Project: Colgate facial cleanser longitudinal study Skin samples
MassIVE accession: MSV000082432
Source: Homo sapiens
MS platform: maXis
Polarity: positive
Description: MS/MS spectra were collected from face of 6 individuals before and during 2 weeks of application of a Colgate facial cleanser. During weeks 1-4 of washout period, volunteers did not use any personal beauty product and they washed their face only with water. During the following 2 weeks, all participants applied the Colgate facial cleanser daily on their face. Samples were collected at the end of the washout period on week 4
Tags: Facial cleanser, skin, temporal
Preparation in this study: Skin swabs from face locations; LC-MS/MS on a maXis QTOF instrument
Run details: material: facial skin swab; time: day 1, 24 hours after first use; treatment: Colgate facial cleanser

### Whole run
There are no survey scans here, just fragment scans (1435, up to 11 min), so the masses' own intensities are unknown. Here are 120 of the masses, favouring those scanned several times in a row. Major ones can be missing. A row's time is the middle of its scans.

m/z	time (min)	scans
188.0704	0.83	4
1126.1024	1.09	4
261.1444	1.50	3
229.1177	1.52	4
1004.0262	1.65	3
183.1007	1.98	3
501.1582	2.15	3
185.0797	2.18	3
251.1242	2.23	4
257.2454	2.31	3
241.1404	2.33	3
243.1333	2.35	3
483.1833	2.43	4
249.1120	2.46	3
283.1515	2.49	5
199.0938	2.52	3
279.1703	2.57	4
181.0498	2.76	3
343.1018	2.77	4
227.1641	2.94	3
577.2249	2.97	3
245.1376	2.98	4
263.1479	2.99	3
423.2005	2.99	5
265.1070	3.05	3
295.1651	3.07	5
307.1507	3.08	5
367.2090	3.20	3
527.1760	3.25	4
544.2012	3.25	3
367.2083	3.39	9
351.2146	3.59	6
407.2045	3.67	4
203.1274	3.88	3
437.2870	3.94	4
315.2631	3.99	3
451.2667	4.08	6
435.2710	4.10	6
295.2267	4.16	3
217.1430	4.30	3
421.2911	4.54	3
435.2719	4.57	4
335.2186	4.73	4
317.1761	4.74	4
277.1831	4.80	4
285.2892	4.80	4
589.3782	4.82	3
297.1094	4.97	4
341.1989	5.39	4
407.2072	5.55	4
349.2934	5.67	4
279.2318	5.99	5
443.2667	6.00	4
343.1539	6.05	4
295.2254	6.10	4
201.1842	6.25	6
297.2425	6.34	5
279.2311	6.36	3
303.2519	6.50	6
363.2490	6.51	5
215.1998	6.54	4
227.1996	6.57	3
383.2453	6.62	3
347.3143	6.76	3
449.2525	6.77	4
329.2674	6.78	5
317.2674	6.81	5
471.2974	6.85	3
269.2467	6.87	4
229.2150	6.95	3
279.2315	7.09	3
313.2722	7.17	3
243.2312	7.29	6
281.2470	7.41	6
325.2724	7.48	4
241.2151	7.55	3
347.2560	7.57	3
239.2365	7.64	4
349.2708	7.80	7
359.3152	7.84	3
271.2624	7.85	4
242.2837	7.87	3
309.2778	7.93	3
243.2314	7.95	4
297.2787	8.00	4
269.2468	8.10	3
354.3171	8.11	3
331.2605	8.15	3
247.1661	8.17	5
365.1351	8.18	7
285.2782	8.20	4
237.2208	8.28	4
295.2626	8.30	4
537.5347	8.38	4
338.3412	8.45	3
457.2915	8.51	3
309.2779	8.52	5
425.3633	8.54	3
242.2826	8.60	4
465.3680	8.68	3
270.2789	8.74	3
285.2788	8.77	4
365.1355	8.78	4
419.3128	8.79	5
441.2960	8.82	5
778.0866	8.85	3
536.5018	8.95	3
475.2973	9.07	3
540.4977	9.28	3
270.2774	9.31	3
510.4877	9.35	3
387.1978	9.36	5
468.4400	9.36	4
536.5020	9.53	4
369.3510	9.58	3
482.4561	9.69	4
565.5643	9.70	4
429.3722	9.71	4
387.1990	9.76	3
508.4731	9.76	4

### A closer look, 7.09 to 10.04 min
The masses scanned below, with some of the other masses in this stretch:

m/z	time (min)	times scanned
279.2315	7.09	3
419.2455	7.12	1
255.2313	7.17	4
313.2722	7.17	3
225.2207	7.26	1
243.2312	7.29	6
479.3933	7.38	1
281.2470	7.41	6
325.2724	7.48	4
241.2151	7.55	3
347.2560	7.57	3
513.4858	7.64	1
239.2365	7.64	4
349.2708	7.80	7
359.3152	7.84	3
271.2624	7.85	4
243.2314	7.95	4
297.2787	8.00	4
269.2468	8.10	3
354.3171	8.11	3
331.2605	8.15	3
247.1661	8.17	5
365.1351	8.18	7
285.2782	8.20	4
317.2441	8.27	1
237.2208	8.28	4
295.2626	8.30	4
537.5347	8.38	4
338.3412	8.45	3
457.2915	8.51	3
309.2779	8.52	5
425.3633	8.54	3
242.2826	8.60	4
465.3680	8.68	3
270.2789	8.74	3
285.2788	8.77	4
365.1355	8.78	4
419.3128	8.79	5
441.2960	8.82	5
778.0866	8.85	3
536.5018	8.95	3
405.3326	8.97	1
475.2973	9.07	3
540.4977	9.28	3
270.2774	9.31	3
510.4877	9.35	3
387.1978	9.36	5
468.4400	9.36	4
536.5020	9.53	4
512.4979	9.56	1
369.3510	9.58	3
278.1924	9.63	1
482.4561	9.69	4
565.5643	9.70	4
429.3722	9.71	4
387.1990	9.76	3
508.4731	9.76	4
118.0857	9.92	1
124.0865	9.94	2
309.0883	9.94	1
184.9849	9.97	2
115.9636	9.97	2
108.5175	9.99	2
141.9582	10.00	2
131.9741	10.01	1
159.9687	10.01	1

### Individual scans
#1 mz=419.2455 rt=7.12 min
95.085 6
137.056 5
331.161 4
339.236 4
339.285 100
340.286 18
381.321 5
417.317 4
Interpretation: Ion C19H40NaO6S+, likely [M+Na]+ of C19H40O6S; structure open. Estimated probability 0.95.
Structure candidates for C19H40O6S [M+Na]+, most likely first: 2-(2-pentadecoxyethoxy)ethyl hydrogen sulfate, CCCCCCCCCCCCCCCOCCOCCOS(=O)(=O)O: 20%; 1,3-bis(2-ethylhexoxy)propan-2-yl hydrogen sulfate, CCCCC(CC)COCC(COCC(CC)CCCC)OS(=O)(=O)O: 7%; [(2R)-3-hexadecoxy-2-hydroxypropyl] hydrogen sulfate, CCCCCCCCCCCCCCCCOCC(O)COS(=O)(=O)O: 6%; 1,3-bis(6-methylheptoxy)propan-2-yl hydrogen sulfate, CC(C)CCCCCOCC(COCCCCCC(C)C)OS(=O)(=O)O: 5%; not listed: 62%
Assigned peaks: 95.085 = C7H11+; 339.285 = C19H40NaO3+ (SO3 lost)

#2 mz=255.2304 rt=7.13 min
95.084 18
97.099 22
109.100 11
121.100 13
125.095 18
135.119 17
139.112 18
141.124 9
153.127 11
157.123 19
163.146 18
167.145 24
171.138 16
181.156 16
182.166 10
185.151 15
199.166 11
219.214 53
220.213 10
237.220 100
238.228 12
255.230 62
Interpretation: Composition C16H31O2+; not identified further. Estimated probability 1.00.
Assigned peaks: 95.084 = C7H11+; 109.100 = C8H13+; 125.095 = C8H13O+; 139.112 = C9H15O+; 153.127 = C10H17O+; 157.123 = C9H17O2+ (C7H14 lost); 171.138 = C10H19O2+ (C6H12 lost); 237.220 = C16H29O+ (H2O lost); 255.230 = precursor

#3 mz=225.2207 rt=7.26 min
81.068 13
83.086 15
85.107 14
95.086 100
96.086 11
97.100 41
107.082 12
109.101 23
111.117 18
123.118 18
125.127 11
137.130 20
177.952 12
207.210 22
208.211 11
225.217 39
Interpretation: Composition C15H29O+; not identified further. Estimated probability 1.00.
Assigned peaks: 83.086 = C6H11+; 95.086 = C7H11+; 97.100 = C7H13+; 109.101 = C8H13+; 111.117 = C8H15+; 123.118 = C9H15+; 207.210 = C15H27+ (H2O lost)

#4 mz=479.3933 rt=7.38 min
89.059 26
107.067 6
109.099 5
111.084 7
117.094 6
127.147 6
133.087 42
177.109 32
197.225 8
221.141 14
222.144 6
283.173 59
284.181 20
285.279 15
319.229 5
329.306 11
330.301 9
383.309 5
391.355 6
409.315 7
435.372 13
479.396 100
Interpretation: Ion C26H55O7+, likely [M+H]+ of C26H54O7; structure open. Estimated probability 0.91.
Structure candidates for C26H54O7 [M+H]+, most likely first: 3,6,9,12,15,18-Hexaoxadotriacontan-1-ol, CCCCCCCCCCCCCCOCCOCCOCCOCCOCCOCCO: 47%; not listed: 53%
Assigned peaks: 127.147 = C9H19+; 197.225 = C14H29+; 283.173 = C12H27O7+; 285.279 = C18H37O2+; 329.306 = C20H41O3+; 409.315 = C21H45O7+ (C5H10 lost); 479.396 = precursor

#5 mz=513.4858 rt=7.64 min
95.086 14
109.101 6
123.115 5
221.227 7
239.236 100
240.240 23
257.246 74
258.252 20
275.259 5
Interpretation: Composition C32H65O4+; not identified further. Estimated probability 0.96.
Assigned peaks: 95.086 = C7H11+; 109.101 = C8H13+; 123.115 = C9H15+; 221.227 = C16H29+; 239.236 = C16H31O+; 257.246 = C16H33O2+; 275.259 = C16H35O3+

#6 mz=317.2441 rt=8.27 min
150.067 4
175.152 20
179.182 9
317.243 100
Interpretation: Tentative composition C19H34NaO2+. This ion alone may not settle the call.

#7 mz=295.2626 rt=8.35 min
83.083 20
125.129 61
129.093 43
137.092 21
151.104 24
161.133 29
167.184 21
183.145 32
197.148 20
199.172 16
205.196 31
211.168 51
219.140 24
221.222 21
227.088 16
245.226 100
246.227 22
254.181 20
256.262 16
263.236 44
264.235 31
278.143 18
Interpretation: Likely the lipid FA 18:2 methyl ester (C19H34O2, [M+H]+). Some main peaks are unassigned, so the spectrum may be mixed.

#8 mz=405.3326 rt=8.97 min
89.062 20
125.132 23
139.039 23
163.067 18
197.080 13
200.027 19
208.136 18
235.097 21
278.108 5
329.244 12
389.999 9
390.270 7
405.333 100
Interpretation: Tentative composition C24H46NaO3+. This ion alone may not settle the call.

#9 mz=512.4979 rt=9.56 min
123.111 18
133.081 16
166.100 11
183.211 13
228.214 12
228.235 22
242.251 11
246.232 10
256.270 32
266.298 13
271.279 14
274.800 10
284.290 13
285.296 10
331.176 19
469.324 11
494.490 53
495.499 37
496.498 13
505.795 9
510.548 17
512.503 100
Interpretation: Composition C32H66NO3+; not identified further. This scan alone may not settle the call.

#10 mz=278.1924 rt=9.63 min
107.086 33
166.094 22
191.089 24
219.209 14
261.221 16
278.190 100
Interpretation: Tentative composition C20H24N+. This scan alone may not settle the call.

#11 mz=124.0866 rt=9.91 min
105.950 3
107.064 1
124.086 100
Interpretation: Tentative composition C6H10N3+. This scan alone may not settle the call.

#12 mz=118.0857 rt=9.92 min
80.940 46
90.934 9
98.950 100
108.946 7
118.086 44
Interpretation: Tentative composition C5H12NO2+. Some main peaks are unassigned, so the spectrum may be mixed.

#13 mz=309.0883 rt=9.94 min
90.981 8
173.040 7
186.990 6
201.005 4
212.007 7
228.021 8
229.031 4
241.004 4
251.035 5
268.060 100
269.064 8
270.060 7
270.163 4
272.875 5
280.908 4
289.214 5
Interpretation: Tentative composition C17H14ClN4+. This scan alone may not settle the call. Some main peaks are unassigned, so the spectrum may be mixed.

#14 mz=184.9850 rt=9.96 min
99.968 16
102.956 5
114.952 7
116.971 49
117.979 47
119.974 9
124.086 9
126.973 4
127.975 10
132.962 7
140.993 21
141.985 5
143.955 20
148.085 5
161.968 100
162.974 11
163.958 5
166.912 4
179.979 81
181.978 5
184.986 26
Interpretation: Likely inorganic or metal-containing ion. Estimated probability 0.80.

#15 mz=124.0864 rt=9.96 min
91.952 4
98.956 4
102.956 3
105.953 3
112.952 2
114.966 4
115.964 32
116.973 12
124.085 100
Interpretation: Tentative composition C6H10N3+.

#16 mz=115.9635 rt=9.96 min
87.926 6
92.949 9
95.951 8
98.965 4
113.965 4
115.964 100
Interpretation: Likely inorganic or metal-containing ion. This scan alone may not settle the call. Estimated probability 0.74.

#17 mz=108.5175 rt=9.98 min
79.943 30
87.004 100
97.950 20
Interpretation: Likely inorganic or metal-containing ion. This scan alone may not settle the call. Estimated probability 0.77.

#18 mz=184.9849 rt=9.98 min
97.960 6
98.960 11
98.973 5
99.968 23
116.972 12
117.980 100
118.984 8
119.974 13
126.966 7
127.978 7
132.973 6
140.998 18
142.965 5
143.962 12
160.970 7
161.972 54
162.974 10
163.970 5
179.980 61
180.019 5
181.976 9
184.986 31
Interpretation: Likely inorganic or metal-containing ion. Estimated probability 0.80.

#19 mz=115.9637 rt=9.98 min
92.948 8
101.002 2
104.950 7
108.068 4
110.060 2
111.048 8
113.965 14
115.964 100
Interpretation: Likely inorganic or metal-containing ion. This scan alone may not settle the call. Estimated probability 0.74.

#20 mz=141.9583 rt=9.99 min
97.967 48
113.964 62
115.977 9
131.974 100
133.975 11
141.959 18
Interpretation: Likely inorganic or metal-containing ion. Estimated probability 0.80.

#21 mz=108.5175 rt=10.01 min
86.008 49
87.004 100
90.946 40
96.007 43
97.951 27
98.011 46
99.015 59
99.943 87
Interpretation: Likely inorganic or metal-containing ion. This scan alone may not settle the call. Estimated probability 0.75.

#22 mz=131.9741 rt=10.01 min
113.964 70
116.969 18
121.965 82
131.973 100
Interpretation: Probably not a sample metabolite as such: iron adduct ion, FeC2H6NO2+. This scan alone may not settle the call. Estimated probability 0.94.

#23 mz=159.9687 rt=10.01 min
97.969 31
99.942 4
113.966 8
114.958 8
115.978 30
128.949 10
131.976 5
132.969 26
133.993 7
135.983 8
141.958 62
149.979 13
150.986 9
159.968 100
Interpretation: Likely inorganic or metal-containing ion. Estimated probability 0.80.

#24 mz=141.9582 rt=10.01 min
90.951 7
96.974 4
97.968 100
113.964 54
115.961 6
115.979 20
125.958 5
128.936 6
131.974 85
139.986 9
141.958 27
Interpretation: Likely inorganic or metal-containing ion. Estimated probability 0.80.

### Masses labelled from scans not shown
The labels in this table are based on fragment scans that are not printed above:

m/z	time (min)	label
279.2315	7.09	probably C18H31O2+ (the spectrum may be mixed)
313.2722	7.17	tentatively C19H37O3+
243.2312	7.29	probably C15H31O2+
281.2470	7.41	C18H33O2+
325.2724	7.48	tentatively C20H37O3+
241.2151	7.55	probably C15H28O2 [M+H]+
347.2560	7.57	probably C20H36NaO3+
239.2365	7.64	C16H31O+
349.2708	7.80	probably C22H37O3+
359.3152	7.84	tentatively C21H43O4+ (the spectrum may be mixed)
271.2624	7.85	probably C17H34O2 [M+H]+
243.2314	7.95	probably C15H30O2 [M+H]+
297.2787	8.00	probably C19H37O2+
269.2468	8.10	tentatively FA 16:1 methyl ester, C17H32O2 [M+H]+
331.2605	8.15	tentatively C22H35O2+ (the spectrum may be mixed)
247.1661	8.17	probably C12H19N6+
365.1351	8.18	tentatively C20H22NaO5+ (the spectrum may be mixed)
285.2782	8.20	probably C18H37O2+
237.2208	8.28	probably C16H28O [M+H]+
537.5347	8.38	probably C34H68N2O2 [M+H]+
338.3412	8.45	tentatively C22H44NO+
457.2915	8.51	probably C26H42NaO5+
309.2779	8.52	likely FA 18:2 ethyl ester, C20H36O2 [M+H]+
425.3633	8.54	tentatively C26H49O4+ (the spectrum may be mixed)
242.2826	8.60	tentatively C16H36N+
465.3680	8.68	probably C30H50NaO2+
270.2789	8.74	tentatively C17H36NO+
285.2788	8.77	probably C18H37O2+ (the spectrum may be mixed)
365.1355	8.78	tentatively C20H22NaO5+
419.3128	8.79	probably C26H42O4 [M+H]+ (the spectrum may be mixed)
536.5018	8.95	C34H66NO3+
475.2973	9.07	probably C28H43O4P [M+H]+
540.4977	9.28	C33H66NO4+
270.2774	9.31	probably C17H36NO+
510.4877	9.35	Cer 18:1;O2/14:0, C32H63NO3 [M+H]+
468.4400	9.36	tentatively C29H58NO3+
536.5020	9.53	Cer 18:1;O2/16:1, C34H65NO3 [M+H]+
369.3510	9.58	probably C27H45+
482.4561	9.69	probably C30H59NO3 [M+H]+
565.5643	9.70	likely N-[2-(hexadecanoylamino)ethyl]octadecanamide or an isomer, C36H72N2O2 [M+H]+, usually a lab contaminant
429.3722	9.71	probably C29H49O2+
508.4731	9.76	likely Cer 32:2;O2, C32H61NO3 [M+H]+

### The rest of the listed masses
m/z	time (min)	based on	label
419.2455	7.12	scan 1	probably C19H40O6S [M+Na]+
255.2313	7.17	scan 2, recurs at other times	C16H31O2+ (perhaps background, or a peak's tail)
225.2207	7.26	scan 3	C15H29O+
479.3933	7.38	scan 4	probably C26H54O7 [M+H]+, in a PEG-type series, so probably a contaminant
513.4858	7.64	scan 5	C32H65O4+
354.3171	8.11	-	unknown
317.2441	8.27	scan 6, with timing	probably [M+Na]+ of the molecule that gives 295.2626 (likely FA 18:2 methyl ester)
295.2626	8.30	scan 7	likely FA 18:2 methyl ester, C19H34O2 [M+H]+ (the spectrum may be mixed)
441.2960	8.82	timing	probably [M+Na]+ of the molecule that gives 419.3128 (C26H42O4)
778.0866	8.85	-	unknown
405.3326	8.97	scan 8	tentatively C24H46NaO3+
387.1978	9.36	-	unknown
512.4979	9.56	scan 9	probably C32H66NO3+
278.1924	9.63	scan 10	tentatively C20H24N+
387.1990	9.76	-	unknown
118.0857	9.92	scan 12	tentatively C5H12NO2+ (the spectrum may be mixed)
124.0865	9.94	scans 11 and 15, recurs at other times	tentatively C6H10N3+ (perhaps background, or a peak's tail)
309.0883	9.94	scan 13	tentatively C17H14ClN4+ (the spectrum may be mixed)
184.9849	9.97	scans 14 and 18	probably an inorganic or metal-containing ion
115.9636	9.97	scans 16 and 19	probably an inorganic or metal-containing ion
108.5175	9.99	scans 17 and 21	probably an inorganic or metal-containing ion
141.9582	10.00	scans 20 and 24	probably an inorganic or metal-containing ion
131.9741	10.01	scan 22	probably an iron adduct ion
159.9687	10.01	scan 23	probably an inorganic or metal-containing ion

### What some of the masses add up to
- At 8.30 min, 2 masses probably come from one molecule, likely FA 18:2 methyl ester (C19H34O2): 295.2626 [M+H]+ and 317.2441 [M+Na]+.
- At 8.79 min, 2 masses probably come from one molecule, C26H42O4: 419.3128 [M+H]+ and 441.2960 [M+Na]+.